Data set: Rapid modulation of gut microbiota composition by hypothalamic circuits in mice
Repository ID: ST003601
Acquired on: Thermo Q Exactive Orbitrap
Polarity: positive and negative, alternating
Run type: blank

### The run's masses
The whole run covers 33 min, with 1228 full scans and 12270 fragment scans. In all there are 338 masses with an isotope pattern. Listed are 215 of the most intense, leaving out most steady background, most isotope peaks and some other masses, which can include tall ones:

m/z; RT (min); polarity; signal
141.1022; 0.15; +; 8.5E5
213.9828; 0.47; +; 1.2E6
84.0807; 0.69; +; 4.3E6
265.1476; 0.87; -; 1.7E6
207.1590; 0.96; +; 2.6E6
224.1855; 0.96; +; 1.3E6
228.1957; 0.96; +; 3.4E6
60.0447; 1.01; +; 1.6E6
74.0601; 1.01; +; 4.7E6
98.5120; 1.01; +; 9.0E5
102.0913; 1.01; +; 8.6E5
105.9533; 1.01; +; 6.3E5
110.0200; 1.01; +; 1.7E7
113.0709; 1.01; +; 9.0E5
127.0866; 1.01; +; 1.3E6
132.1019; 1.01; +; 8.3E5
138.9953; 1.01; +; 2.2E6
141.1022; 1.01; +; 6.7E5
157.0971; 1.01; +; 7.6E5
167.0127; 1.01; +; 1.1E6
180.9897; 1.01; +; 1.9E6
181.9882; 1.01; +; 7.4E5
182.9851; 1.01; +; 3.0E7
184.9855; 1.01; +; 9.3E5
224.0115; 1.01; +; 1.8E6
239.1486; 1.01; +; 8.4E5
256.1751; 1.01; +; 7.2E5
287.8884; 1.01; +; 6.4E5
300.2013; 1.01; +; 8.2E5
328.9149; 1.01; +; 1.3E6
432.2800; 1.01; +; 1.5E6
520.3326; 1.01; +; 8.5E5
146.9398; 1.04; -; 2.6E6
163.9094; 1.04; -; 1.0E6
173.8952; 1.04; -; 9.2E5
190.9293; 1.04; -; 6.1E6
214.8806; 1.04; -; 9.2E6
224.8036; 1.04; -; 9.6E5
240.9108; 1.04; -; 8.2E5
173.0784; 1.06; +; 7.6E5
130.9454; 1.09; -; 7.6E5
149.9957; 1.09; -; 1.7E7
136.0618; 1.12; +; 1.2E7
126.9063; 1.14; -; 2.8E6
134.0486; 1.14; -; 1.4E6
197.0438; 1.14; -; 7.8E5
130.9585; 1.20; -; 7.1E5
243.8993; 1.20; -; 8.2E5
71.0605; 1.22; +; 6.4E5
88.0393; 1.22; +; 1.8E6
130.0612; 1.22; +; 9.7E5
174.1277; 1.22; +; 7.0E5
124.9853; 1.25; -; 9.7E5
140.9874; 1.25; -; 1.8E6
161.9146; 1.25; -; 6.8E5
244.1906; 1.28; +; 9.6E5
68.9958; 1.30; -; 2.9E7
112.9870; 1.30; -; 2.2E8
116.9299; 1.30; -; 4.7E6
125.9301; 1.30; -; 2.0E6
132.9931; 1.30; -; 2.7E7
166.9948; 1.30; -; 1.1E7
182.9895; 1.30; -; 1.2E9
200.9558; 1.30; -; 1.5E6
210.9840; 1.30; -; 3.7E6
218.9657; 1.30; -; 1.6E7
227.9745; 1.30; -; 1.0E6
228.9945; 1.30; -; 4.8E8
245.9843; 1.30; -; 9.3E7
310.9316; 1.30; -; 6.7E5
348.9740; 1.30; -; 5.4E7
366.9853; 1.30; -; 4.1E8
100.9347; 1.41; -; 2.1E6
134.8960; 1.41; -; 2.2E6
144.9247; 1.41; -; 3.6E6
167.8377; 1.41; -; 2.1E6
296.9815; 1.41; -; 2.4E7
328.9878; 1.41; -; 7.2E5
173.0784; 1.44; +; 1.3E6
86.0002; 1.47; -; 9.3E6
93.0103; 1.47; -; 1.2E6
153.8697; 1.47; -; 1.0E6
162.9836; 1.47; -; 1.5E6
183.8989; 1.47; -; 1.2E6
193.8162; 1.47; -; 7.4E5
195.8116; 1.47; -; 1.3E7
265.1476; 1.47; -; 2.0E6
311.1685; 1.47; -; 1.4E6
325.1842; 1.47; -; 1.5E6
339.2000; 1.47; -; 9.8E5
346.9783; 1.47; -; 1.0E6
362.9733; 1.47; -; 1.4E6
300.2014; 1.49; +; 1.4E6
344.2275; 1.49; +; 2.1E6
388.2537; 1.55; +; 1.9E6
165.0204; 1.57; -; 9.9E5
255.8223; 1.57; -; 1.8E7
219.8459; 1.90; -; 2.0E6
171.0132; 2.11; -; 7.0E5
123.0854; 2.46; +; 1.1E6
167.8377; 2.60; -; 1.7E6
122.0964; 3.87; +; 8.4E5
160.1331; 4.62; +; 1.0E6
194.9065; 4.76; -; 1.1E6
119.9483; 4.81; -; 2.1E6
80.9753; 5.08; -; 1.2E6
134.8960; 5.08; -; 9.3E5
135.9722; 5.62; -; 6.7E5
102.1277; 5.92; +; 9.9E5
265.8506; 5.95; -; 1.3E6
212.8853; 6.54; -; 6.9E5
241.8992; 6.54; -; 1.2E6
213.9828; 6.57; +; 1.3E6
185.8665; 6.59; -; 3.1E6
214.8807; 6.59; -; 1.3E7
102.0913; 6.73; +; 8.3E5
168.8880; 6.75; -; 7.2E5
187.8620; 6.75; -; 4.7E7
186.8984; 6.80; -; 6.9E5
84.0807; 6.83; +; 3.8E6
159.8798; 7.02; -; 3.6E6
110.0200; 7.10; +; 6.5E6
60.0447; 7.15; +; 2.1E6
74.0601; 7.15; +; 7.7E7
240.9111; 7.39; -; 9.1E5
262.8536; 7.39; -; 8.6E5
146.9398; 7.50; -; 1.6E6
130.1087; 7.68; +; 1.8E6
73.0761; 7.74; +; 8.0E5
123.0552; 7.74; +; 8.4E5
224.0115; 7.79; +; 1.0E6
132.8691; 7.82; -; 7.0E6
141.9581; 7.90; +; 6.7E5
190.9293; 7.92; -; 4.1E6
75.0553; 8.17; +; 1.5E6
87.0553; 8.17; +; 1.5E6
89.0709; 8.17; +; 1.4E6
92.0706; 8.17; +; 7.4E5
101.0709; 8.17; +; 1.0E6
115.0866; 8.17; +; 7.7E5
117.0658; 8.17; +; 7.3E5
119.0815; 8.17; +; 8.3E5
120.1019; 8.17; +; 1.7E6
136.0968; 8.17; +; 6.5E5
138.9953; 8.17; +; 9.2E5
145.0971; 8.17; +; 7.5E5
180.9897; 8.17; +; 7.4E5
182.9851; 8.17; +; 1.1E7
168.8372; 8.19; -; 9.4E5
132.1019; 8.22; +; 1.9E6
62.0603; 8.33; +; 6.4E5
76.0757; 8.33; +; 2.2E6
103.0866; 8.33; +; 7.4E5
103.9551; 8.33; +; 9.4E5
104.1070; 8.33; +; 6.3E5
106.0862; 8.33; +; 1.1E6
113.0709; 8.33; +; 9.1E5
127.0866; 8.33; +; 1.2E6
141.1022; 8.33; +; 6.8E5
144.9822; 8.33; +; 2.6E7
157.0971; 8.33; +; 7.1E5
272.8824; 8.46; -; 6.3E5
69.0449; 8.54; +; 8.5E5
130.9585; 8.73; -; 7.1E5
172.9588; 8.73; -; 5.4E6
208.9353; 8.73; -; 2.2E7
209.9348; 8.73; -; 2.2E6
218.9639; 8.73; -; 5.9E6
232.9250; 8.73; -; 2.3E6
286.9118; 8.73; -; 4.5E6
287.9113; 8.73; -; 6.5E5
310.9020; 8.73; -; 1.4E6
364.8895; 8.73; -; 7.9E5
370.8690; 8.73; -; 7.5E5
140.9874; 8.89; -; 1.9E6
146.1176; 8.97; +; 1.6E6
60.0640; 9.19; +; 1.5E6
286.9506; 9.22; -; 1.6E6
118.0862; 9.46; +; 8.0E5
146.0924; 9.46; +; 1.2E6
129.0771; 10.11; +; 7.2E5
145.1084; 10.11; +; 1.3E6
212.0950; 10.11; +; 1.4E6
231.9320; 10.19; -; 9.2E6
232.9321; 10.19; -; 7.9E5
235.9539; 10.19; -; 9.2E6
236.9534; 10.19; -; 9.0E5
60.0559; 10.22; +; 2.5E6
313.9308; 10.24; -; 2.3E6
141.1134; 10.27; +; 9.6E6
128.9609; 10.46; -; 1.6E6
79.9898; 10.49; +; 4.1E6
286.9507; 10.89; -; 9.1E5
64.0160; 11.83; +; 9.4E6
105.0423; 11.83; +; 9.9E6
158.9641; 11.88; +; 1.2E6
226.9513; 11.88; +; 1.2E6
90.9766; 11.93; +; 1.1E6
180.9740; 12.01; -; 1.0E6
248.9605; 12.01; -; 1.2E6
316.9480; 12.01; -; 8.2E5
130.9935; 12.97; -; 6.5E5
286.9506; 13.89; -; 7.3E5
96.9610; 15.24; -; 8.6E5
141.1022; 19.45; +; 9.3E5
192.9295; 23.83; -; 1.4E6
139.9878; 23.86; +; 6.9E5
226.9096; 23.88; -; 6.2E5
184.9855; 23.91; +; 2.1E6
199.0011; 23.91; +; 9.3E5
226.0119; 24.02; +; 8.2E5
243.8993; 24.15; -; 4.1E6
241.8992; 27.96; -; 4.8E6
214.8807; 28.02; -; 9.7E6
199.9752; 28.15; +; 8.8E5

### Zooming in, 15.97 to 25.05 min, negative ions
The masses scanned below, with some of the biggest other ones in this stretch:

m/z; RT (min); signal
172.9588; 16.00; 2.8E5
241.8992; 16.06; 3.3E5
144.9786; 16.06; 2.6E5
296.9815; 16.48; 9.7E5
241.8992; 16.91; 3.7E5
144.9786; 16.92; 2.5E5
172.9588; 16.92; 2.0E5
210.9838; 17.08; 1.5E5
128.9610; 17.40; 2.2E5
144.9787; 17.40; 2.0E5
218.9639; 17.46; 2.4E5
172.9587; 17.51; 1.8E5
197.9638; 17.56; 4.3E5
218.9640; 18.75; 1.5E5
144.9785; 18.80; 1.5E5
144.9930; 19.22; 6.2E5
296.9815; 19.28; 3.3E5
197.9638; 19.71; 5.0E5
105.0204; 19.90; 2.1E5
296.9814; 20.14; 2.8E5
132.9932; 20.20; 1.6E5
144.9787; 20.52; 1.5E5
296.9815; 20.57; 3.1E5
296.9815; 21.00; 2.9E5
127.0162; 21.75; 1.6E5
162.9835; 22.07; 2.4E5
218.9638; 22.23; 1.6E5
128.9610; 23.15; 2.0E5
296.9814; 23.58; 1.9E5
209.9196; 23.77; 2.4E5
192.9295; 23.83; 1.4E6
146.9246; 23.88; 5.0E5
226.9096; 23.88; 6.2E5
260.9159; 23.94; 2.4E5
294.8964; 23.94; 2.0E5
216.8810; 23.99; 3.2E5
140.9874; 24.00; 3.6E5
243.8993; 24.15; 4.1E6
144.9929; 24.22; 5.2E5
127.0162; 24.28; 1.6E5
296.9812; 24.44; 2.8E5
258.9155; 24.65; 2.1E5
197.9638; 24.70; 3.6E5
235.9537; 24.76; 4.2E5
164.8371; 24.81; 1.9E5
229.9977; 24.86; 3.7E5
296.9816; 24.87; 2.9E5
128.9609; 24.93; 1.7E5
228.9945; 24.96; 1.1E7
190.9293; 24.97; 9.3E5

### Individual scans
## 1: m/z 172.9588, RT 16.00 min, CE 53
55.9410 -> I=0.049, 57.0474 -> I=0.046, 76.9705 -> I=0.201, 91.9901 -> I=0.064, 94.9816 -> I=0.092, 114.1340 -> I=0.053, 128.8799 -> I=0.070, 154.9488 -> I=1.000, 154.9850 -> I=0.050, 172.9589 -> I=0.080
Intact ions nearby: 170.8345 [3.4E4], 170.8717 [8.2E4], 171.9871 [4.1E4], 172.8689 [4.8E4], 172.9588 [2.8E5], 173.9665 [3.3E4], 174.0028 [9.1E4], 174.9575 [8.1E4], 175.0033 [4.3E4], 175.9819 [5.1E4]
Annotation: Reads as inorganic or metal-containing ion.

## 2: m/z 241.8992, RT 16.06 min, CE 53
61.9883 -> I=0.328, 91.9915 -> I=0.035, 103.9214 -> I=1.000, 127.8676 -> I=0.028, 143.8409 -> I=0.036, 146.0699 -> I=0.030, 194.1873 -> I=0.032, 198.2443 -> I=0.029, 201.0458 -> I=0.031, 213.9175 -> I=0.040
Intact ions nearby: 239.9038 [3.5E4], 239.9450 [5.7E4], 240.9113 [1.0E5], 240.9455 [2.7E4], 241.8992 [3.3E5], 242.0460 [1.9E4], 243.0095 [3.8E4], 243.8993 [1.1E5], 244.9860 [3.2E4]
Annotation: Reads as inorganic or metal-containing ion.

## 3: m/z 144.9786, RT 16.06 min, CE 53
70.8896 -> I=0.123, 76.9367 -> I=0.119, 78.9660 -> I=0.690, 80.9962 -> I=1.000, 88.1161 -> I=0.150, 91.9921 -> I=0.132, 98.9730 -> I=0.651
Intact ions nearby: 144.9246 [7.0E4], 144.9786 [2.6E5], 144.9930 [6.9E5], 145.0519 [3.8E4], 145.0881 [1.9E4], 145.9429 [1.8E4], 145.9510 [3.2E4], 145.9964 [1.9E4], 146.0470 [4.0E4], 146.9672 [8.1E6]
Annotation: Reads as inorganic or metal-containing ion. The spectrum may be mixed.

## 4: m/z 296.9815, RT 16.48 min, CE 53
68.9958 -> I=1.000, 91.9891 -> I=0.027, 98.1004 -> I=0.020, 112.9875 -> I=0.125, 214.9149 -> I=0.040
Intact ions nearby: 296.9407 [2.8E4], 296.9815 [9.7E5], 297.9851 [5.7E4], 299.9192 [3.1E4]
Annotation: Best ion formula, uncertain: C5H4F6NaO6-. Another ion of the same compound would help confirm this.

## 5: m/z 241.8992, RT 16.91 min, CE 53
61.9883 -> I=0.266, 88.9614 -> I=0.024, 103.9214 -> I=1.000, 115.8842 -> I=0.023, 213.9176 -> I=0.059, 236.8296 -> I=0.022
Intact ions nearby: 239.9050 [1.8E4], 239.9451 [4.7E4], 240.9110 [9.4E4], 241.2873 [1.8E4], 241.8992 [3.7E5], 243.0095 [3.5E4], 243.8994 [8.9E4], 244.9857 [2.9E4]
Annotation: Reads as inorganic or metal-containing ion.

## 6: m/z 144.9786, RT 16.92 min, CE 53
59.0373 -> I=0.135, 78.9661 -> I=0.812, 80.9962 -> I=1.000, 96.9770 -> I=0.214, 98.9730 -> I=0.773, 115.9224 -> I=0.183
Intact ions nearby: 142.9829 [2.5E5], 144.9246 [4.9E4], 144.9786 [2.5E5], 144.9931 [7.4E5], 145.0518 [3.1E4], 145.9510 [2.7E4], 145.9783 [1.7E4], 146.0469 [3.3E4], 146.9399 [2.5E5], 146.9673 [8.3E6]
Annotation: Reads as inorganic or metal-containing ion. The spectrum may be mixed.

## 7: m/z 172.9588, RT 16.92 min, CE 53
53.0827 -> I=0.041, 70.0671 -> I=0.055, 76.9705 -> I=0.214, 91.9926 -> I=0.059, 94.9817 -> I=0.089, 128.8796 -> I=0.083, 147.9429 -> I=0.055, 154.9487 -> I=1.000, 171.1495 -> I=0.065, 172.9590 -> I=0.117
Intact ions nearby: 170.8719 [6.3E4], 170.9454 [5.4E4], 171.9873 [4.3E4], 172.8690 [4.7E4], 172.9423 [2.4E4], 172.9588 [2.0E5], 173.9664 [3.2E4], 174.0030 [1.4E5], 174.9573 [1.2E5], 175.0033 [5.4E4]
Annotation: Reads as inorganic or metal-containing ion.

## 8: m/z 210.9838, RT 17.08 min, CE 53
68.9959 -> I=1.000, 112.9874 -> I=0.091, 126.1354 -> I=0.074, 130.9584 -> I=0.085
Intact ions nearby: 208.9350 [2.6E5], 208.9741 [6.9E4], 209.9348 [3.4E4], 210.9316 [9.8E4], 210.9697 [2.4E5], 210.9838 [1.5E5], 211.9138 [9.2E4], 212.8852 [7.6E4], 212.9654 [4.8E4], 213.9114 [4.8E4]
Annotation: Best ion formula, uncertain: C4HF6O3-. Another ion of the same compound would help confirm this. The spectrum may be mixed.
Peak formulas, by exact mass:
68.9959: CF3-

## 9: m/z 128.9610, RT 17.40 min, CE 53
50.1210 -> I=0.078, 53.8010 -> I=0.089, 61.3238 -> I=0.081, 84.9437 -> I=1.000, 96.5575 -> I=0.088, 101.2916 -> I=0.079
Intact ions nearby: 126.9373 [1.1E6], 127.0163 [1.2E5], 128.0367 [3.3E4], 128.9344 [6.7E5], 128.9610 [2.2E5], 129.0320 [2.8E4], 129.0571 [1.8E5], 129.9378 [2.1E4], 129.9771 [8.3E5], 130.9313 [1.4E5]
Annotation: Reads as inorganic or metal-containing ion. A better scan would help confirm this. The spectrum may be mixed.

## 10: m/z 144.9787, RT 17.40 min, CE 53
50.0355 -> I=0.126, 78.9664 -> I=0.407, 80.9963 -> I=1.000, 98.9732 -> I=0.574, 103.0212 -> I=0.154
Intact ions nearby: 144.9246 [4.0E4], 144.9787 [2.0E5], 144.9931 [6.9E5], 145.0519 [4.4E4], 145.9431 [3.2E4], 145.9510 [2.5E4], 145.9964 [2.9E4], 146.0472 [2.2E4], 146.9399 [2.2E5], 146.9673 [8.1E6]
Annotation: Reads as inorganic or metal-containing ion. The spectrum may be mixed.

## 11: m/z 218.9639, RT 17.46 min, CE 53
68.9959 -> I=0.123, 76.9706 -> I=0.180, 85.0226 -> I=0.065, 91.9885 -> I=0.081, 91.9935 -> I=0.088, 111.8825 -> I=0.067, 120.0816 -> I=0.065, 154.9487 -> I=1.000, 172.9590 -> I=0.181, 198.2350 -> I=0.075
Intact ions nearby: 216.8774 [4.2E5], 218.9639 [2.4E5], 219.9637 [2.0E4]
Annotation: Best ion formula, uncertain: C3H7O7S2-.
Peak formulas, by exact mass:
76.9706: CHO2S-
154.9487: C2H3O4S2- (CH2O2 + H2O lost)
172.9590: C2H5O5S2- (CH2O2 lost)

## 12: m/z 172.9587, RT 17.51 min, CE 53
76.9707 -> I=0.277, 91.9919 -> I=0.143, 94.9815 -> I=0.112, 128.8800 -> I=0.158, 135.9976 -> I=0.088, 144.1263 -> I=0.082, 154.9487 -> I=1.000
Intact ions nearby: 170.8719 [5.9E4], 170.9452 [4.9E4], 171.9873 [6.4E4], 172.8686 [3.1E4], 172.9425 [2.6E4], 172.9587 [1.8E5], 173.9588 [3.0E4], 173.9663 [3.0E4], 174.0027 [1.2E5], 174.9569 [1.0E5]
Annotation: Reads as inorganic or metal-containing ion.

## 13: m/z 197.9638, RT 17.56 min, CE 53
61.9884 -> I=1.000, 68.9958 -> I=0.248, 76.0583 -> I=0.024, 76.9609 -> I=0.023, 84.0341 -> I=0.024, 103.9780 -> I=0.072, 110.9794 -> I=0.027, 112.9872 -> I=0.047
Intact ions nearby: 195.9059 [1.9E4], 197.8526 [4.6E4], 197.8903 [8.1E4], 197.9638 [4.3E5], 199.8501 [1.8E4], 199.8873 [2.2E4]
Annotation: Likely salt cluster ion: C2NO5F3Na-.

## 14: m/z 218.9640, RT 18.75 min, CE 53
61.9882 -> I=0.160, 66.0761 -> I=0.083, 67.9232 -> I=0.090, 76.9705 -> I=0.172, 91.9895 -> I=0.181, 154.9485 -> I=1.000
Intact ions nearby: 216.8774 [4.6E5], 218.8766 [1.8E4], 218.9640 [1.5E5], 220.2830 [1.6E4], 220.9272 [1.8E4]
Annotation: Best ion formula, uncertain: C3H7O7S2-.
Peak formulas, by exact mass:
76.9705: CHO2S-
154.9485: C2H3O4S2- (CH2O2 + H2O lost)

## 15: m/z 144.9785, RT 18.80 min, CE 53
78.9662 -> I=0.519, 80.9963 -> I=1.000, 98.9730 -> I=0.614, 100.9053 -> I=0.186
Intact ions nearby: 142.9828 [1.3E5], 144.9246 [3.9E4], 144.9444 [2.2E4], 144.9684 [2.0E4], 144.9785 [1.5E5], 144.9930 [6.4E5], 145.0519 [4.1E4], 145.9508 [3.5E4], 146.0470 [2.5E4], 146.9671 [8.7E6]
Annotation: Reads as inorganic or metal-containing ion. The spectrum may be mixed.

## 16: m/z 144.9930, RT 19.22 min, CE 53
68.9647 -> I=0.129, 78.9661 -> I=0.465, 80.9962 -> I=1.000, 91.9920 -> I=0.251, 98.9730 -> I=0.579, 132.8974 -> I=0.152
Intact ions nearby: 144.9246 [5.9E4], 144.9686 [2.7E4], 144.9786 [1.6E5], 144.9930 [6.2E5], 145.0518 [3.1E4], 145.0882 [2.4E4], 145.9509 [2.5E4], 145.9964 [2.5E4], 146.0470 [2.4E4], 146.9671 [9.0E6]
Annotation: Best ion formula, uncertain: C8HO3-. A better scan would help confirm this. Much of the strong signal is not assigned to this ion.

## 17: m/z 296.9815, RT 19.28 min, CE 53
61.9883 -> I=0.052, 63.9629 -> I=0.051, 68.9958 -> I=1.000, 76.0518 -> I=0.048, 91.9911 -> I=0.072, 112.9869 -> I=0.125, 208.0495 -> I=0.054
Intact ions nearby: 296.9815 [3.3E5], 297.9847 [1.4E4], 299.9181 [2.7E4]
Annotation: Best ion formula, uncertain: C5H4F6NaO6-. Another ion of the same compound would help confirm this.

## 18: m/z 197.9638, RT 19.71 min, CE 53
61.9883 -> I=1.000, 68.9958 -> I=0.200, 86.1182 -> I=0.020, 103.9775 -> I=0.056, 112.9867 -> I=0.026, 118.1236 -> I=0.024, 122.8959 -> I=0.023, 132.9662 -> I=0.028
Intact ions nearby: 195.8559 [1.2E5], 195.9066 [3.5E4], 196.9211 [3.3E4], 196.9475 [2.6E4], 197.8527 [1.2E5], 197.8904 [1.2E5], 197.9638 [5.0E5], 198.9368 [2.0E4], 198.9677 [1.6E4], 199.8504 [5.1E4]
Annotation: Likely salt cluster ion: C2NO5F3Na-.

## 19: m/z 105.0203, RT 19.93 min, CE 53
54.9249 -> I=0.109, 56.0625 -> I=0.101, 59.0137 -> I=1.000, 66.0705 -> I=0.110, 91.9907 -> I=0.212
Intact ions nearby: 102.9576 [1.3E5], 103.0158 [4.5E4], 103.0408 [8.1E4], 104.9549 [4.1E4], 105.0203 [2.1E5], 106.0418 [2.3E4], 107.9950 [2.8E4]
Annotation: Neutral losses: CH2O2 to 59.0137.

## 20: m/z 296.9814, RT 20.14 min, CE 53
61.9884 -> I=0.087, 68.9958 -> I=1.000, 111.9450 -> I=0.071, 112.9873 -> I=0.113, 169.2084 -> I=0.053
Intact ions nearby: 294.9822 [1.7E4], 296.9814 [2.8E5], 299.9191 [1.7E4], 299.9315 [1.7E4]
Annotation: Best ion formula, uncertain: C5H4F6NaO6-. Another ion of the same compound would help confirm this.

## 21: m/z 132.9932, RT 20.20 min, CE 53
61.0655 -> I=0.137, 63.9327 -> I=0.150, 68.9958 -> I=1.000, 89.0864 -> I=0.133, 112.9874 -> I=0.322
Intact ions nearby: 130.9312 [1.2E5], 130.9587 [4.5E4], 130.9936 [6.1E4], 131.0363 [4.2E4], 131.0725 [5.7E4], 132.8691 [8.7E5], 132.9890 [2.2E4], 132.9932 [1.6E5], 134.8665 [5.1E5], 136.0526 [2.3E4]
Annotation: Neutral losses: HF to 112.9874. The spectrum may be mixed.

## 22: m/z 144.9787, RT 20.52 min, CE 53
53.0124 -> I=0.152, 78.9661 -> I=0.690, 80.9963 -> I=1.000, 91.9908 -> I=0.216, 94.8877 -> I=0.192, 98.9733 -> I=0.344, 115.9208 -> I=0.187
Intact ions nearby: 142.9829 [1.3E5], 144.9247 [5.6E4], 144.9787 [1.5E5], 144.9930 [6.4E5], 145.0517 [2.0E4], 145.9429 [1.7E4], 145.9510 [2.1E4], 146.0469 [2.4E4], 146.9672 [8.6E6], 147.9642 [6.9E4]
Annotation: Reads as inorganic or metal-containing ion. The spectrum may be mixed.

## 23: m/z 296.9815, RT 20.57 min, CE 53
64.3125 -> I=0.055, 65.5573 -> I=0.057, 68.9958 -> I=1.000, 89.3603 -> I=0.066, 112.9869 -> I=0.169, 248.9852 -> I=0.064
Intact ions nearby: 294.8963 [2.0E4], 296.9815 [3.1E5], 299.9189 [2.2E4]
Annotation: Best ion formula, uncertain: C5H4F6NaO6-. Another ion of the same compound would help confirm this.
Peak formulas, by exact mass:
248.9852: C3H3F6O6- (C2HNa lost)

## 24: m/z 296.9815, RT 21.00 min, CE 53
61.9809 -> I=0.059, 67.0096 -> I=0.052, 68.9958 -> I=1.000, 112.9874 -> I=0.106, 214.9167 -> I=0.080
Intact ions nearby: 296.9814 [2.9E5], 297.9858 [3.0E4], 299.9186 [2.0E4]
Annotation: Best ion formula, uncertain: C5H4F6NaO6-. Another ion of the same compound would help confirm this.

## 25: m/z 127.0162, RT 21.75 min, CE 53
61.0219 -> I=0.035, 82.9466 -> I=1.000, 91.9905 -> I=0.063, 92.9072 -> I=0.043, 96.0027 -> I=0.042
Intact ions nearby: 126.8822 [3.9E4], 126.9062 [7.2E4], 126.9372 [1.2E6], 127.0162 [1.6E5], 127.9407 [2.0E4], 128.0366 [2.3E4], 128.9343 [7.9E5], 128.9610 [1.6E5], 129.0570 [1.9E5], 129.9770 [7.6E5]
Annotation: Reads as inorganic or metal-containing ion. The spectrum may be mixed.

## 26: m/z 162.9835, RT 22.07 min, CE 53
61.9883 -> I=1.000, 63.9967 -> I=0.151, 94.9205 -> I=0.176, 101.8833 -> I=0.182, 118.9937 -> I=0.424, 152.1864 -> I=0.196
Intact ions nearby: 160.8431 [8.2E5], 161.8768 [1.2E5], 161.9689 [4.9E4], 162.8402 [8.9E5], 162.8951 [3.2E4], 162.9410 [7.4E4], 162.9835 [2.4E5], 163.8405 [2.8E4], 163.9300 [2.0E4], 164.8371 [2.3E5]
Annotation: Neutral losses: CO2 to 118.9937. The spectrum may be mixed.

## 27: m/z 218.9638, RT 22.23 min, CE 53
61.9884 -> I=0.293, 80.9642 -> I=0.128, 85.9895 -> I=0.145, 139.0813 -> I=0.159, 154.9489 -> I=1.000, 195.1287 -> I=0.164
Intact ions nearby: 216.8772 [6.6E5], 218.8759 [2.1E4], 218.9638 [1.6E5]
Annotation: Best ion formula, uncertain: C3H7O7S2-. A better scan would help confirm this.
Peak formulas, by exact mass:
154.9489: C2H3O4S2- (CH2O2 + H2O lost)

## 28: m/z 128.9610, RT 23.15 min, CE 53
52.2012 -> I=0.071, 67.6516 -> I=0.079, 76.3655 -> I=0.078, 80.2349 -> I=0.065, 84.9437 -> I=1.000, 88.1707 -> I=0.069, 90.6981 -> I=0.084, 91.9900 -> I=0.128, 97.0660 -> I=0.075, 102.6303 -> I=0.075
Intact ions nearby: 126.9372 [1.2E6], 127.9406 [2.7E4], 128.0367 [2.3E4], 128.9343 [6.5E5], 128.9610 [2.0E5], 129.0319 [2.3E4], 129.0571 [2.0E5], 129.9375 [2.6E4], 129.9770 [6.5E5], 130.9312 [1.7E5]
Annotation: Reads as inorganic or metal-containing ion. A better scan would help confirm this. The spectrum may be mixed.

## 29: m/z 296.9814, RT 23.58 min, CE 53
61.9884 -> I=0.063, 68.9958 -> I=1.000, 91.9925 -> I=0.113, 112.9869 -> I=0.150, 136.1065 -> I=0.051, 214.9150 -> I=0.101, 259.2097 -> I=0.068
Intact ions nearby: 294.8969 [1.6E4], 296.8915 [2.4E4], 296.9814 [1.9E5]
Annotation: Best ion formula, uncertain: C5H4F6NaO6-. Another ion of the same compound would help confirm this.

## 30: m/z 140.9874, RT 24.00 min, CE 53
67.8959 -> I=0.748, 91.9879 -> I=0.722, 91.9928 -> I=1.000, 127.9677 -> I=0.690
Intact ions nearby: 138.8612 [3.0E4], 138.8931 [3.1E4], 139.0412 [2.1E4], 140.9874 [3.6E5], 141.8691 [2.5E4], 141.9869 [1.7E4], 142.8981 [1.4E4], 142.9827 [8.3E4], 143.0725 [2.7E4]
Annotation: Reads as inorganic or metal-containing ion.

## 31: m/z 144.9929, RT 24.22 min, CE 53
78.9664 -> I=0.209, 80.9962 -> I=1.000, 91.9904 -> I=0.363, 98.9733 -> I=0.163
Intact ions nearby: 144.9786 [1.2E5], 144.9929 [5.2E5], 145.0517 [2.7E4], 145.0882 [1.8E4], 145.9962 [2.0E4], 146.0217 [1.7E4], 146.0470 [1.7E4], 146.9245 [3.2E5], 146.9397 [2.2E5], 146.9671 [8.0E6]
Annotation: Best ion formula, uncertain: C8HO3-. A better scan would help confirm this. Much of the strong signal is not assigned to this ion.

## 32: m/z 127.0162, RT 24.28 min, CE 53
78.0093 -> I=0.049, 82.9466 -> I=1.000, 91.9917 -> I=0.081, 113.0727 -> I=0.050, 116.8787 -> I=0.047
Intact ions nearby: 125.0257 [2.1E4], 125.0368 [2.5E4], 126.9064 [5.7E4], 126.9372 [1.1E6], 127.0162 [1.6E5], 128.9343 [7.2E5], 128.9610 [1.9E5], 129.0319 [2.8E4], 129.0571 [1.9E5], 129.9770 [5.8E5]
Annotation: Reads as inorganic or metal-containing ion. The spectrum may be mixed.

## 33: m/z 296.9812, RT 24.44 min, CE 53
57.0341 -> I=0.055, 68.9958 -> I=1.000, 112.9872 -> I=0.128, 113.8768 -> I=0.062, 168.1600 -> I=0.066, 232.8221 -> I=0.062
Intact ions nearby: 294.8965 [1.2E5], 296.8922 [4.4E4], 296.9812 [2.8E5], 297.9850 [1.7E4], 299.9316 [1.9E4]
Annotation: Best ion formula, uncertain: C5H4F6NaO6-. Another ion of the same compound would help confirm this.

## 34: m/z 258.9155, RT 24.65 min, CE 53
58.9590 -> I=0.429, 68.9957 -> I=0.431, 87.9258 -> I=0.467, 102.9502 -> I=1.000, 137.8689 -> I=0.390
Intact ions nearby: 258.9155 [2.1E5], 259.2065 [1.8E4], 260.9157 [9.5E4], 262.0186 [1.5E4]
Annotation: Reads as inorganic or metal-containing ion.

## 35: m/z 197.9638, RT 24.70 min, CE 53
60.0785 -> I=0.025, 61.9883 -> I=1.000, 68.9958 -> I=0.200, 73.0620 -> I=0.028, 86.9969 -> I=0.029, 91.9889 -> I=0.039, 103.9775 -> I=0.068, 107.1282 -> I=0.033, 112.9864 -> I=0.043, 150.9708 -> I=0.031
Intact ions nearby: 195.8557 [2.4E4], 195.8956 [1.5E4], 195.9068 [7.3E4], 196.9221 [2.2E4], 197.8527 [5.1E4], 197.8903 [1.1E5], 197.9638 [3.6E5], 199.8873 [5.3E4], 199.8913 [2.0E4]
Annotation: Likely salt cluster ion: C2NO5F3Na-.

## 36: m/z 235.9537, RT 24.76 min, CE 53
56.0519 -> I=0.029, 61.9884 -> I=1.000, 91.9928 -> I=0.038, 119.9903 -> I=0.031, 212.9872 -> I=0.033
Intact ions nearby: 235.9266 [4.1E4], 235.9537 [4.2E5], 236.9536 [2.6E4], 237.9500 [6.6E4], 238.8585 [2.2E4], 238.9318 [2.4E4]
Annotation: Formula candidates: C5H3ClN3O4S- 0.10.

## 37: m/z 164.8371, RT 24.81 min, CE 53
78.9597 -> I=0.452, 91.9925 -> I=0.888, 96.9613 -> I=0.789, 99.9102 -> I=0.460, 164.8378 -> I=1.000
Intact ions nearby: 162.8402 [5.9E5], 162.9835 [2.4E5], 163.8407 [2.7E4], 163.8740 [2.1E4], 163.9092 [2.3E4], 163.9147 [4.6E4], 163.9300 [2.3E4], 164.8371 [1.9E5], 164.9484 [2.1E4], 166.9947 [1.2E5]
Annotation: Reads as inorganic or metal-containing ion.

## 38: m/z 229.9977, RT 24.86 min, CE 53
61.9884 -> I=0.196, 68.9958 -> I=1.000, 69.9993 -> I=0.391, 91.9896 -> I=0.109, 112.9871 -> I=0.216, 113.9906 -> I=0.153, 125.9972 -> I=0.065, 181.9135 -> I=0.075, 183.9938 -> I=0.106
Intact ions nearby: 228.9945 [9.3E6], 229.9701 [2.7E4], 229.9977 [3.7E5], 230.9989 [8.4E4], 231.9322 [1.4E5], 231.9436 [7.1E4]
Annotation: Best ion formula, uncertain: C4H3F6O4-. What was isolated is the M+1 isotope of that ion.

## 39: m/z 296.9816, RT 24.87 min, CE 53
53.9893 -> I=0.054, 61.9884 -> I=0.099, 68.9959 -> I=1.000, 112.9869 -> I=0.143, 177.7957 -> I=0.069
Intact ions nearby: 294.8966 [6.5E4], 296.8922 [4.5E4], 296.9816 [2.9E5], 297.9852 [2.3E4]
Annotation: Best ion formula, uncertain: C5H4F6NaO6-. Another ion of the same compound would help confirm this.

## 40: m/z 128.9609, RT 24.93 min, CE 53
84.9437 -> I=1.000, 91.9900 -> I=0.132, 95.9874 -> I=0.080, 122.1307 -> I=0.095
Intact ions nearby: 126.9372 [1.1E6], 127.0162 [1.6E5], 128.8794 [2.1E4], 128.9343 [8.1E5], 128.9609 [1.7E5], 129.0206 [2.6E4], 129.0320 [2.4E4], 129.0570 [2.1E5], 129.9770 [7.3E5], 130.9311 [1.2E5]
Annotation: Reads as inorganic or metal-containing ion. The spectrum may be mixed.

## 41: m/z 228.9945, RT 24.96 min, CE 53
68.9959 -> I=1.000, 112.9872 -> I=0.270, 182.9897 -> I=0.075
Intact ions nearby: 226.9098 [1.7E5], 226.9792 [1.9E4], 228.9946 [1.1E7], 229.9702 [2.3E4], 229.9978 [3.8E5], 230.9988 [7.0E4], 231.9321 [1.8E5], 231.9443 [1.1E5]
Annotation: Best ion formula, uncertain: C4H3F6O4-.
Peak formulas, by exact mass:
68.9959: CF3-
182.9897: C3HF6O2- (CH2O2 lost)

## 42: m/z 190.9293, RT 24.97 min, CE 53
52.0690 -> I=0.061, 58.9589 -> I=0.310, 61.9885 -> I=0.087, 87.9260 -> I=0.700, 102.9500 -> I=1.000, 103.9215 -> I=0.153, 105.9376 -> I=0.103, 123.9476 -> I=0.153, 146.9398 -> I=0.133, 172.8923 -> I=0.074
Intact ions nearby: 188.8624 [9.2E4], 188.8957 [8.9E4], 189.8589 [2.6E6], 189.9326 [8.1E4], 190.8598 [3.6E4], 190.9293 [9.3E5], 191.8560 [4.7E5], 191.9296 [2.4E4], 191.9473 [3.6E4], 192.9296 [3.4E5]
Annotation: Reads as inorganic or metal-containing ion.

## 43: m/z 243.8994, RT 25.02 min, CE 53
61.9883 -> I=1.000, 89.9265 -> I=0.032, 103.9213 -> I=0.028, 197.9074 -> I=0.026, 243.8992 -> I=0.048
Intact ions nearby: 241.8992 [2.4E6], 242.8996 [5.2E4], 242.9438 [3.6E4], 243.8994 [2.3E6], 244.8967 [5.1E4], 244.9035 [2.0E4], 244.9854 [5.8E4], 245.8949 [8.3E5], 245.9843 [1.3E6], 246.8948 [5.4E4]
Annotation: Reads as inorganic or metal-containing ion. A better scan would help confirm this.

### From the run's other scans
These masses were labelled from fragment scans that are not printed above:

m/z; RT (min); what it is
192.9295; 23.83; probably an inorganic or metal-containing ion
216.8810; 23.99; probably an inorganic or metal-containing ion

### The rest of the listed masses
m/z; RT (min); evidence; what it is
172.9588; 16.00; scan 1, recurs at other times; probably an inorganic or metal-containing ion (perhaps background, or a peak's tail)
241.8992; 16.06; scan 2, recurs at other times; probably an inorganic or metal-containing ion (perhaps background, or a peak's tail)
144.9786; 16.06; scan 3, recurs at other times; probably an inorganic or metal-containing ion (perhaps background, or a peak's tail)
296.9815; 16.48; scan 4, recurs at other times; tentatively C5H4F6NaO6- (perhaps background, or a peak's tail)
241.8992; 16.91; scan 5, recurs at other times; probably an inorganic or metal-containing ion (perhaps background, or a peak's tail)
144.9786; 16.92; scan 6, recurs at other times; probably an inorganic or metal-containing ion (perhaps background, or a peak's tail)
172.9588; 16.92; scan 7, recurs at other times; probably an inorganic or metal-containing ion (perhaps background, or a peak's tail)
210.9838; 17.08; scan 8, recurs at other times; tentatively C4HF6O3- (the spectrum may be mixed) (perhaps background, or a peak's tail)
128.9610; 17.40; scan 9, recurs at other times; probably an inorganic or metal-containing ion (perhaps background, or a peak's tail)
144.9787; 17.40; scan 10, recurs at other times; probably an inorganic or metal-containing ion (perhaps background, or a peak's tail)
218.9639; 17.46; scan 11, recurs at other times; tentatively C3H7O7S2- (perhaps background, or a peak's tail)
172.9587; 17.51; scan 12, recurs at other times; probably an inorganic or metal-containing ion (perhaps background, or a peak's tail)
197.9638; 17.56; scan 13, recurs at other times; probably a salt cluster ion (perhaps background, or a peak's tail)
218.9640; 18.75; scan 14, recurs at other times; tentatively C3H7O7S2- (perhaps background, or a peak's tail)
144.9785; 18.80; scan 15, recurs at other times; probably an inorganic or metal-containing ion (perhaps background, or a peak's tail)
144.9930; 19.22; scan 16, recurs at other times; tentatively C8HO3- (the spectrum may be mixed) (perhaps background, or a peak's tail)
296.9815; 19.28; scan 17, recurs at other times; tentatively C5H4F6NaO6- (perhaps background, or a peak's tail)
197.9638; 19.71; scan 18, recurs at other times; probably a salt cluster ion (perhaps background, or a peak's tail)
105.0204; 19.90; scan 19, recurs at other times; unassigned (perhaps background, or a peak's tail)
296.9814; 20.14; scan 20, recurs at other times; tentatively C5H4F6NaO6- (perhaps background, or a peak's tail)
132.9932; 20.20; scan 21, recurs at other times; unassigned (perhaps background, or a peak's tail)
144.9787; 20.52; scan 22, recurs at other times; probably an inorganic or metal-containing ion (perhaps background, or a peak's tail)
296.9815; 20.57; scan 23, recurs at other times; tentatively C5H4F6NaO6- (perhaps background, or a peak's tail)
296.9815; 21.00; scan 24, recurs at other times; tentatively C5H4F6NaO6- (perhaps background, or a peak's tail)
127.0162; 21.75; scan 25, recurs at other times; probably an inorganic or metal-containing ion (perhaps background, or a peak's tail)
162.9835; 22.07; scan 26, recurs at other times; unassigned (perhaps background, or a peak's tail)
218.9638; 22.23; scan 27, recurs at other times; tentatively C3H7O7S2- (perhaps background, or a peak's tail)
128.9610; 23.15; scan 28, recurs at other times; probably an inorganic or metal-containing ion (perhaps background, or a peak's tail)
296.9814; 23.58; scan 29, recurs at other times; tentatively C5H4F6NaO6- (perhaps background, or a peak's tail)
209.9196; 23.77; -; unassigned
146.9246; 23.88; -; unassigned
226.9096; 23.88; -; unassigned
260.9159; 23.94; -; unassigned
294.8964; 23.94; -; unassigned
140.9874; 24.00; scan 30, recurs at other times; probably an inorganic or metal-containing ion (perhaps background, or a peak's tail)
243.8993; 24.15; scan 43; probably an inorganic or metal-containing ion
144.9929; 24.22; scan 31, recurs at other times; tentatively C8HO3- (the spectrum may be mixed) (perhaps background, or a peak's tail)
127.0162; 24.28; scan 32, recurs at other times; probably an inorganic or metal-containing ion (perhaps background, or a peak's tail)
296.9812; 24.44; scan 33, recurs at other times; tentatively C5H4F6NaO6- (perhaps background, or a peak's tail)
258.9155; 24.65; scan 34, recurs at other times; probably an inorganic or metal-containing ion (perhaps background, or a peak's tail)
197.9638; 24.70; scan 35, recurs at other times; probably a salt cluster ion (perhaps background, or a peak's tail)
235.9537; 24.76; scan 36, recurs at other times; unassigned (perhaps background, or a peak's tail)
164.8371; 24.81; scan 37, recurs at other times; probably an inorganic or metal-containing ion (perhaps background, or a peak's tail)
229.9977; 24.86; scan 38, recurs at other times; perhaps an isotope peak of C4H3F6O4- (perhaps background, or a peak's tail)
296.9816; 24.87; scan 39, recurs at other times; tentatively C5H4F6NaO6- (perhaps background, or a peak's tail)
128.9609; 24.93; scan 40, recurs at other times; probably an inorganic or metal-containing ion (perhaps background, or a peak's tail)
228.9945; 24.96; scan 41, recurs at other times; tentatively C4H3F6O4- (perhaps background, or a peak's tail)
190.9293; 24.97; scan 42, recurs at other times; probably an inorganic or metal-containing ion (perhaps background, or a peak's tail)